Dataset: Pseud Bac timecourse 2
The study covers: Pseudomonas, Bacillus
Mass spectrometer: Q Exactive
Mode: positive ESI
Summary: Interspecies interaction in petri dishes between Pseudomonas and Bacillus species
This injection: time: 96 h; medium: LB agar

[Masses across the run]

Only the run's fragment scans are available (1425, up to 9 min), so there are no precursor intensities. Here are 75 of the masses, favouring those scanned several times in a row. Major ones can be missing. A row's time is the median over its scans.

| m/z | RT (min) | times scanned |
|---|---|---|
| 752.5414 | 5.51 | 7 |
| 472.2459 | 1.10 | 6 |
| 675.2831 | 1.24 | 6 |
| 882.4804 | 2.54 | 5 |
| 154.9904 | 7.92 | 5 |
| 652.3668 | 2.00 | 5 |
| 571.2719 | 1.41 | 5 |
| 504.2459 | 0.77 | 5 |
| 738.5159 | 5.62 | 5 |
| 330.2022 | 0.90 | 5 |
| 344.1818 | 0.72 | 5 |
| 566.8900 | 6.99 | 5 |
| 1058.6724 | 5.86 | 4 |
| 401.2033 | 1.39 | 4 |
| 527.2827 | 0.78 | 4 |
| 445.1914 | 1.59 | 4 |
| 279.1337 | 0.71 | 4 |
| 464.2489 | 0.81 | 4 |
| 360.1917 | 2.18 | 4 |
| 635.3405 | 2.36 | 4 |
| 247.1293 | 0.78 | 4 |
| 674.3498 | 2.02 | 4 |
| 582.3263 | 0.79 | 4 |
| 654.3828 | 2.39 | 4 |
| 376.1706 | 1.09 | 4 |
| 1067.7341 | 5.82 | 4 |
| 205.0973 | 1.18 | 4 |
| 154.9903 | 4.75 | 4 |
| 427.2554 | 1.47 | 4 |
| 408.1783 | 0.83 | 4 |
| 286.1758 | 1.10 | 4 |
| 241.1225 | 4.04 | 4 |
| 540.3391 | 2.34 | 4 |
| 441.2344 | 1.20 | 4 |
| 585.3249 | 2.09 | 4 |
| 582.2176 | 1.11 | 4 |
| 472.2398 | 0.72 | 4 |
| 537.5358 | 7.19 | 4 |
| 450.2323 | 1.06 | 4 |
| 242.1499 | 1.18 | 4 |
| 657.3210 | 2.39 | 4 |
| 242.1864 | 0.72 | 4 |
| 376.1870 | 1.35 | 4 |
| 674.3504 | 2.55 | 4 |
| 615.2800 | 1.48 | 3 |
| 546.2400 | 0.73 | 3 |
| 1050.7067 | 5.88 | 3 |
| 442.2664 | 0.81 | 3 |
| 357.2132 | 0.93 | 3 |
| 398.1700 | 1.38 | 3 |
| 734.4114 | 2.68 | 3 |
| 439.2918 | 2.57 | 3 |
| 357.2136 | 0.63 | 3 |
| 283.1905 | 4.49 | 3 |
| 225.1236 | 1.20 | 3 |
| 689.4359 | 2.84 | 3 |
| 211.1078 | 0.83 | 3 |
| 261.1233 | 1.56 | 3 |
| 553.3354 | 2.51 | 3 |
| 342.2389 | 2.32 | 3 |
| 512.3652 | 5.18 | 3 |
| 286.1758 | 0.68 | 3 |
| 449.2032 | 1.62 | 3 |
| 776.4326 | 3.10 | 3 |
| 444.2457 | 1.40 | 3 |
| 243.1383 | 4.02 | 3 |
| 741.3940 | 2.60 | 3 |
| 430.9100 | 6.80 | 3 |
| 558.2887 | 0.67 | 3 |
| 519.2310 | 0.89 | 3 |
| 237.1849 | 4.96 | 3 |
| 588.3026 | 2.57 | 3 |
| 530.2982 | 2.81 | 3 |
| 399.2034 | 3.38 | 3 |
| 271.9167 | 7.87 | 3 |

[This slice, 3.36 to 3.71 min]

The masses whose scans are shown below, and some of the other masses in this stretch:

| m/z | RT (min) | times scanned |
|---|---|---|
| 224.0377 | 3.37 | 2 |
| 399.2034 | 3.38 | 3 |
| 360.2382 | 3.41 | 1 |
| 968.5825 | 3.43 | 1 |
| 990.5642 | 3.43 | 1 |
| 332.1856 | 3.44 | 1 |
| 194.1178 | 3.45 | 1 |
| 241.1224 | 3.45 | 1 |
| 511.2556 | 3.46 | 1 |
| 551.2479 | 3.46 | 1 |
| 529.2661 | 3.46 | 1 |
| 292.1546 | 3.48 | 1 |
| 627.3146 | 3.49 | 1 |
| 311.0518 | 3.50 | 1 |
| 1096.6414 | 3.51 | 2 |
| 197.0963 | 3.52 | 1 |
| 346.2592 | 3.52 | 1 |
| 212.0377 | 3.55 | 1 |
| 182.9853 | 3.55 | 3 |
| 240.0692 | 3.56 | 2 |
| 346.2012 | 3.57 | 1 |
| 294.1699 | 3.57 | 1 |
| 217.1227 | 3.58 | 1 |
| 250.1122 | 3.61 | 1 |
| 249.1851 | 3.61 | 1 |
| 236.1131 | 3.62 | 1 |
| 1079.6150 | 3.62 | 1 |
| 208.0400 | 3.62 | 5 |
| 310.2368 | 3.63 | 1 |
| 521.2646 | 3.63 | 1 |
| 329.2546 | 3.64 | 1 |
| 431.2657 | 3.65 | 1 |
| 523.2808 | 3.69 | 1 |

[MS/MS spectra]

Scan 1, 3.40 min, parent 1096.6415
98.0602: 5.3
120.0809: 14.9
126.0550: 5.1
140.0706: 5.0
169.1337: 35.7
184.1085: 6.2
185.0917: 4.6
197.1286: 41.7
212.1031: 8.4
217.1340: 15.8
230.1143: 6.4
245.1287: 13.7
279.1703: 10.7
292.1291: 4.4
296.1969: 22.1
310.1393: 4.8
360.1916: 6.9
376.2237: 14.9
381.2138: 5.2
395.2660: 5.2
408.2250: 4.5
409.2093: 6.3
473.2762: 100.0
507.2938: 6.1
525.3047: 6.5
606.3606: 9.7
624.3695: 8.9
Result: Ion formula probably C54H86N11O13+. (p = 0.57).
Peak formulas, by exact mass:
  m/z 98.0602 C5H8NO+
  m/z 120.0809 C8H10N+
  m/z 126.0550 C6H8NO2+
  m/z 140.0706 C7H10NO2+
  m/z 169.1337 C9H17N2O+
  m/z 184.1085 C8H14N3O2+
  m/z 185.0917 C8H13N2O3+
  m/z 197.1286 C10H17N2O2+
  m/z 212.1031 C9H14N3O3+
  m/z 217.1340 C13H17N2O+
  m/z 245.1287 C14H17N2O2+
  m/z 279.1703 C15H23N2O3+
  m/z 292.1291 C14H18N3O4+
  m/z 296.1969 C15H26N3O3+
  m/z 310.1393 C14H20N3O5+
  m/z 360.1916 C19H26N3O4+

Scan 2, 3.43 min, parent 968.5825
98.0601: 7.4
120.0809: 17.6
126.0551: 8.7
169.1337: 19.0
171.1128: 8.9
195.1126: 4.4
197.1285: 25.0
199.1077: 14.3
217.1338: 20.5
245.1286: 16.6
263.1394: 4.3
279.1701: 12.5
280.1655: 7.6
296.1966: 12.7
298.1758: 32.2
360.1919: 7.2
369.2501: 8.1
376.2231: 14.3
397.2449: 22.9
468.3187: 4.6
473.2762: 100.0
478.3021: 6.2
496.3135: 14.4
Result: [M+H]+ of C49H77N9O11; a weak lead is CC(C)CC(NC(=O)C(Cc1ccccc1)NC(=O)C1CCCN1C(=O)C1CCCN1C(=O)C(NC(=O)C(NC(=O)C(NC(=O)C1CCCN1C(=O)C(N)C(C)O)C(C)C)C(C)C)C(C)C)C(=O)O or something close to it. (p = 0.51).
Ranked candidates for C49H77N9O11 [M+H]+:
  CC(C)CC(NC(=O)C(Cc1ccccc1)NC(=O)C1CCCN1C(=O)C1CCCN1C(=O)C(NC(=O)C(NC(=O)C(NC(=O)C1CCCN1C(=O)C(N)C(C)O)C(C)C)C(C)C)C(C)C)C(=O)O 29%
  not listed 71%
Peak formulas, by exact mass:
  m/z 98.0601 C5H8NO+
  m/z 120.0809 C8H10N+
  m/z 126.0551 C6H8NO2+
  m/z 169.1337 C9H17N2O+
  m/z 171.1128 C8H15N2O2+
  m/z 195.1126 C10H15N2O2+
  m/z 197.1285 C10H17N2O2+
  m/z 199.1077 C9H15N2O3+
  m/z 217.1338 C13H17N2O+
  m/z 245.1286 C14H17N2O2+
  m/z 263.1394 C14H19N2O3+
  m/z 279.1701 C15H23N2O3+
  m/z 280.1655 C14H22N3O3+
  m/z 296.1966 C15H26N3O3+
  m/z 298.1758 C14H24N3O4+

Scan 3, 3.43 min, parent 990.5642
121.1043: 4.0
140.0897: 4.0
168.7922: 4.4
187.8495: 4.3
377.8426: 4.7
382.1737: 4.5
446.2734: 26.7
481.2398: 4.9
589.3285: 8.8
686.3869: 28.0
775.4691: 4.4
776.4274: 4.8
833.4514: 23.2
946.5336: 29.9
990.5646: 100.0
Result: Elutes with scan 2, and together they fit one molecule, C49H77N9O11, as [M+H]+ there and [M+Na]+ here. So this ion is probably C49H77N9NaO11+.
Peak formulas, by exact mass:
  m/z 833.4514 C41H62N8NaO9+
  m/z 990.5646 C49H77N9NaO11+ precursor

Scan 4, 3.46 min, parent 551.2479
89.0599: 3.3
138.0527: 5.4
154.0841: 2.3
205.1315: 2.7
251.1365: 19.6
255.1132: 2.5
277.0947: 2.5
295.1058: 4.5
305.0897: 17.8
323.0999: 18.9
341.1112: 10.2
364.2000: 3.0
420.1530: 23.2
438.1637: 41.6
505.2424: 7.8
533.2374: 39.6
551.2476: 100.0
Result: C27H36N4NaO7+; most likely C27H36N4O7 as [M+Na]+. No structure assigned. (p = 0.86).
Peak formulas, by exact mass:
  m/z 138.0527 C5H9NNaO2+
  m/z 154.0841 C6H13NNaO2+
  m/z 205.1315 C10H18N2NaO+
  m/z 251.1365 C11H20N2NaO3+
  m/z 255.1132 C15H15N2O2+
  m/z 277.0947 C15H14N2NaO2+
  m/z 295.1058 C15H16N2NaO3+
  m/z 305.0897 C16H14N2NaO3+
  m/z 341.1112 C16H18N2NaO5+
  m/z 364.2000 C20H27N3NaO2+
  m/z 420.1530 C21H23N3NaO5+
  m/z 438.1637 C21H25N3NaO6+
  m/z 505.2424 C26H34N4NaO5+
  m/z 533.2374 C27H34N4NaO6+
  m/z 551.2476 C27H36N4NaO7+ precursor

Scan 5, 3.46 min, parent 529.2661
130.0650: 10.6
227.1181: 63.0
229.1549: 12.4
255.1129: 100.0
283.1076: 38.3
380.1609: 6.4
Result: Comes out with scan 4, and together they fit one molecule, C27H36N4O7, as [M+Na]+ there and [M+H]+ here. That would make the ion C27H37N4O7+.
Peak formulas, by exact mass:
  m/z 130.0650 C9H8N+
  m/z 227.1181 C14H15N2O+
  m/z 229.1549 C11H21N2O3+
  m/z 255.1129 C15H15N2O2+
  m/z 283.1076 C16H15N2O3+
  m/z 380.1609 C21H22N3O4+

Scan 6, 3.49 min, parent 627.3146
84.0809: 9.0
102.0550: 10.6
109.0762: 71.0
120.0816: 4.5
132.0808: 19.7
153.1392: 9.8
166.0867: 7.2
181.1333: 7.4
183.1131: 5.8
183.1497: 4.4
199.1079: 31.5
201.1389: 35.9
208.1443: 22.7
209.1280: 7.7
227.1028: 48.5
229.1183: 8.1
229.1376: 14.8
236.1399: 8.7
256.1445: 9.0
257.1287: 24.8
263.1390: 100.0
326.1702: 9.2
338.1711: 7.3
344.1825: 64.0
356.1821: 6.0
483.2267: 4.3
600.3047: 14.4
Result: Precursor loses HCN to 600.3047. Low-mass fragments fit 166.0867 C9H12NO2+, 153.1392 C9H17N2+, 132.0808 C9H10N+, 109.0762 C6H9N2+, 102.0550 C4H8NO2+, 84.0809 C5H10N+.

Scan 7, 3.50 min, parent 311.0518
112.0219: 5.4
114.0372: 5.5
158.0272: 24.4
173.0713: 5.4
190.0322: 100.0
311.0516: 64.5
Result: Likely O=C(O)C1CSC(C2CSC(c3ccccc3O)=N2)N1 (C13H14N2O3S2, [M+H]+). (p = 0.76). Class: Carboxylic acids and derivatives.
Ranked candidates for C13H14N2O3S2 [M+H]+:
  O=C(O)C1CSC(C2CSC(c3ccccc3O)=N2)N1 76%
  not listed 24%
Peak formulas, by exact mass:
  m/z 112.0219 C5H6NS+
  m/z 114.0372 C5H8NS+
  m/z 158.0272 C6H8NO2S+
  m/z 173.0713 C10H9N2O+
  m/z 190.0322 C10H8NOS+
  m/z 311.0516 C13H15N2O3S2+ precursor

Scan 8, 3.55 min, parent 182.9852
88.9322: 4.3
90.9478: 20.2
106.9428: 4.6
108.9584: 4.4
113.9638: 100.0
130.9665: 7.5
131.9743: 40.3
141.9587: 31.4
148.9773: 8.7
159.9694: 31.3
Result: Reads as iron adduct ion (FeC5H7N2O2+). (p = 0.91)

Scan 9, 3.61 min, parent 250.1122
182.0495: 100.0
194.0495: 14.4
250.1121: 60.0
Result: [M+H]+ of C11H15N5S; best candidate, uncertain: N-(3-methylbut-2-enyl)-2-methylsulfanyl-7H-purin-6-amine, CSc1nc(NCC=C(C)C)c2[nH]cnc2n1. (p = 0.60).
Ranked candidates for C11H15N5S [M+H]+:
  N-(3-methylbut-2-enyl)-2-methylsulfanyl-7H-purin-6-amine, CSc1nc(NCC=C(C)C)c2[nH]cnc2n1 60%
  not listed 40%
Peak formulas, by exact mass:
  m/z 182.0495 C6H8N5S+
  m/z 194.0495 C7H8N5S+
  m/z 250.1121 C11H16N5S+ precursor

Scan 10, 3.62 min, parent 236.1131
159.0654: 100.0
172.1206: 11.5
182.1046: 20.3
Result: Likely triacetin, CC(=O)OCC(COC(C)=O)OC(C)=O or a close isomer (C9H14O6, [M+NH4]+). (p = 0.76).
Ranked candidates for C9H14O6 [M+NH4]+:
  triacetin, CC(=O)OCC(COC(C)=O)OC(C)=O 38%
  1,1-diacetyloxypropan-2-yl acetate, CC(=O)OC(C)C(OC(C)=O)OC(C)=O 10%
  not listed 52%
Peak formulas, by exact mass:
  m/z 159.0654 C7H11O4+

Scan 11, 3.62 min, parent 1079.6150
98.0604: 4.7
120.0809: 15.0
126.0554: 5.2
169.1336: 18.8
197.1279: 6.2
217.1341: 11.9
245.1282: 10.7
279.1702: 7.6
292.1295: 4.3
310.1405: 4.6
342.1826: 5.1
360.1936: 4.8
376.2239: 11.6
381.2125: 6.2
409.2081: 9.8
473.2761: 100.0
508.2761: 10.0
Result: Low-mass fragments fit 169.1336 C9H17N2O+, 126.0554 C6H8NO2+, 120.0809 C8H10N+.

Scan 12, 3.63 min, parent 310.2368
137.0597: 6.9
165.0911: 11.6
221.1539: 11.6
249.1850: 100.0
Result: Ion formula probably C18H32NO3+. (p = 0.67).
Peak formulas, by exact mass:
  m/z 137.0597 C8H9O2+
  m/z 165.0911 C10H13O2+
  m/z 221.1539 C14H21O2+
  m/z 249.1850 C16H25O2+

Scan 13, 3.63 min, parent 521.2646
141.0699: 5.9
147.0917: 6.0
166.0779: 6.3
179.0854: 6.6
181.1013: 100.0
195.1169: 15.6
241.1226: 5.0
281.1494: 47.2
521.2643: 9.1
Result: Tentative formulas, best first: C30H37N2O6+ 0.57. Under C30H37N2O6+: fragment formulas: 281.1494 C14H21N2O4+, 241.1226 C16H17O2+, 195.1169 C15H15+, 181.1013 C14H13+, 179.0854 C14H11+, 147.0917 C9H11N2+, 141.0699 C11H9+.

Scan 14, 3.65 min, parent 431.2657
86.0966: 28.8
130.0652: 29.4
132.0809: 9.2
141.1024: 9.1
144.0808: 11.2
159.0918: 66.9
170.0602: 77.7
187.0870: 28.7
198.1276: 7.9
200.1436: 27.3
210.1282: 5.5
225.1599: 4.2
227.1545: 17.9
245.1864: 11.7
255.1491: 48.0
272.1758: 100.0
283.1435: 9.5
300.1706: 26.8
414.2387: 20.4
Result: [M+H]+ of C23H34N4O4; a weak lead is CCC(C)C(NC(=O)C(N)Cc1c[nH]c2ccccc12)C(=O)NC(CC(C)C)C(=O)O or something close to it. (p = 0.53).
Ranked candidates for C23H34N4O4 [M+H]+:
  CCC(C)C(NC(=O)C(N)Cc1c[nH]c2ccccc12)C(=O)NC(CC(C)C)C(=O)O 13%
  CCC(C)C(NC(=O)C(CC(C)C)NC(=O)C(N)Cc1c[nH]c2ccccc12)C(=O)O 11%
  CCC(C)C(NC(=O)C(NC(=O)C(N)Cc1c[nH]c2ccccc12)C(C)CC)C(=O)O 9%
  CC(C)CC(NC(=O)C(CC(C)C)NC(=O)C(N)Cc1c[nH]c2ccccc12)C(=O)O 9%
  not listed 58%
Peak formulas, by exact mass:
  m/z 86.0966 C5H12N+
  m/z 130.0652 C9H8N+
  m/z 132.0809 C9H10N+
  m/z 141.1024 C7H13N2O+
  m/z 144.0808 C10H10N+
  m/z 159.0918 C10H11N2+
  m/z 170.0602 C11H8NO+
  m/z 187.0870 C11H11N2O+
  m/z 198.1276 C14H16N+
  m/z 200.1436 C14H18N+
  m/z 210.1282 C15H16N+
  m/z 225.1599 C12H21N2O2+
  m/z 227.1545 C15H19N2+
  m/z 245.1864 C12H25N2O3+
  m/z 255.1491 C16H19N2O+
  m/z 272.1758 C16H22N3O+
  m/z 283.1435 C17H19N2O2+
  m/z 300.1706 C17H22N3O2+
  m/z 414.2387 C23H32N3O4+

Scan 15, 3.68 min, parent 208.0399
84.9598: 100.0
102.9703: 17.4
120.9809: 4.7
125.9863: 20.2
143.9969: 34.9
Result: Reads as calcium adduct ion (CaC7H10N3O2+). (p = 0.80)

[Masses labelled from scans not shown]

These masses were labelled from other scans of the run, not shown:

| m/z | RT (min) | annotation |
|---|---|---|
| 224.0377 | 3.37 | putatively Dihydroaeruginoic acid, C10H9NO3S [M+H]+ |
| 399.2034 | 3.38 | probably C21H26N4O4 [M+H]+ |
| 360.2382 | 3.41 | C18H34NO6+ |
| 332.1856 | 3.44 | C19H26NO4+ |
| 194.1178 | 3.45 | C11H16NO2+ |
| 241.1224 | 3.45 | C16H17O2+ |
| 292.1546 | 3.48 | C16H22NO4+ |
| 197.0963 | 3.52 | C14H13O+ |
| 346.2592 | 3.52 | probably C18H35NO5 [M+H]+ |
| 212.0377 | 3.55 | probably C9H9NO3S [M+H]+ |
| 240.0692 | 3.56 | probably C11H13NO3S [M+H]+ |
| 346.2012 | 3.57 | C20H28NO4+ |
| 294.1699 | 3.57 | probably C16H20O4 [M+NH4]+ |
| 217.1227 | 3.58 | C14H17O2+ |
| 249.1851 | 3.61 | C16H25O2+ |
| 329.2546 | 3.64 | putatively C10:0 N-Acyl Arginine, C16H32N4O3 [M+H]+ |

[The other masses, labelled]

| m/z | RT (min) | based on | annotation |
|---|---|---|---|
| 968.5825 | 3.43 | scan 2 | tentatively CC(C)CC(NC(=O)C(Cc1ccccc1)NC(=O)C1CCCN1C(=O)C1CCCN1C(=O)C(NC(=O)C(NC(=O)C(NC(=O)C1CCCN1C(=O)C(N)C(C)O)C(C)C)C(C)C)C(C)C)C(=O)O or an isomer, C49H77N9O11 [M+H]+ |
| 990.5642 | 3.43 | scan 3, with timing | probably [M+Na]+ of the molecule that gives 968.5825 (C49H77N9O11) |
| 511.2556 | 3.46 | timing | probably [M+H-H2O]+ of the molecule that gives 529.2661 (C27H36N4O7) |
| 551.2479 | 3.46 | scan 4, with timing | probably [M+Na]+ of the molecule that gives 529.2661 (C27H36N4O7) |
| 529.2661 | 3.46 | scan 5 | probably C27H36N4O7 [M+H]+ |
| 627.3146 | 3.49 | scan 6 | unknown |
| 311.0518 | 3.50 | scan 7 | likely O=C(O)C1CSC(C2CSC(c3ccccc3O)=N2)N1, C13H14N2O3S2 [M+H]+ |
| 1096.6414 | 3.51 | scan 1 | tentatively C54H86N11O13+ |
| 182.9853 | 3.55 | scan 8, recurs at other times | probably an iron adduct ion (perhaps background, or a peak's tail) |
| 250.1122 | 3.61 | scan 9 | tentatively N-(3-methylbut-2-enyl)-2-methylsulfanyl-7H-purin-6-amine, C11H15N5S [M+H]+ |
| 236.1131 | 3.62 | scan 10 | likely triacetin or an isomer, C9H14O6 [M+NH4]+ |
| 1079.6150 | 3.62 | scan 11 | unknown |
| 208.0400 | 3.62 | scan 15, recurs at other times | probably a calcium adduct ion (perhaps background, or a peak's tail) |
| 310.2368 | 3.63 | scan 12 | tentatively C18H32NO3+ |
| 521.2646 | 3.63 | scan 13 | unknown |
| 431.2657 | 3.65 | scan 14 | tentatively CCC(C)C(NC(=O)C(N)Cc1c[nH]c2ccccc12)C(=O)NC(CC(C)C)C(=O)O or an isomer, C23H34N4O4 [M+H]+ |
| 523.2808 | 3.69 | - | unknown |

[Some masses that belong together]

- At 3.43 min, 2 masses probably come from one molecule, tentatively CC(C)CC(NC(=O)C(Cc1ccccc1)NC(=O)C1CCCN1C(=O)C1CCCN1C(=O)C(NC(=O)C(NC(=O)C(NC(=O)C1CCCN1C(=O)C(N)C(C)O)C(C)C)C(C)C)C(C)C)C(=O)O or an isomer (C49H77N9O11): 968.5825 [M+H]+ and 990.5642 [M+Na]+.
- At 3.46 min, 3 masses probably come from one molecule, C27H36N4O7: 529.2661 [M+H]+, 551.2479 [M+Na]+ and 511.2556 [M+H-H2O]+.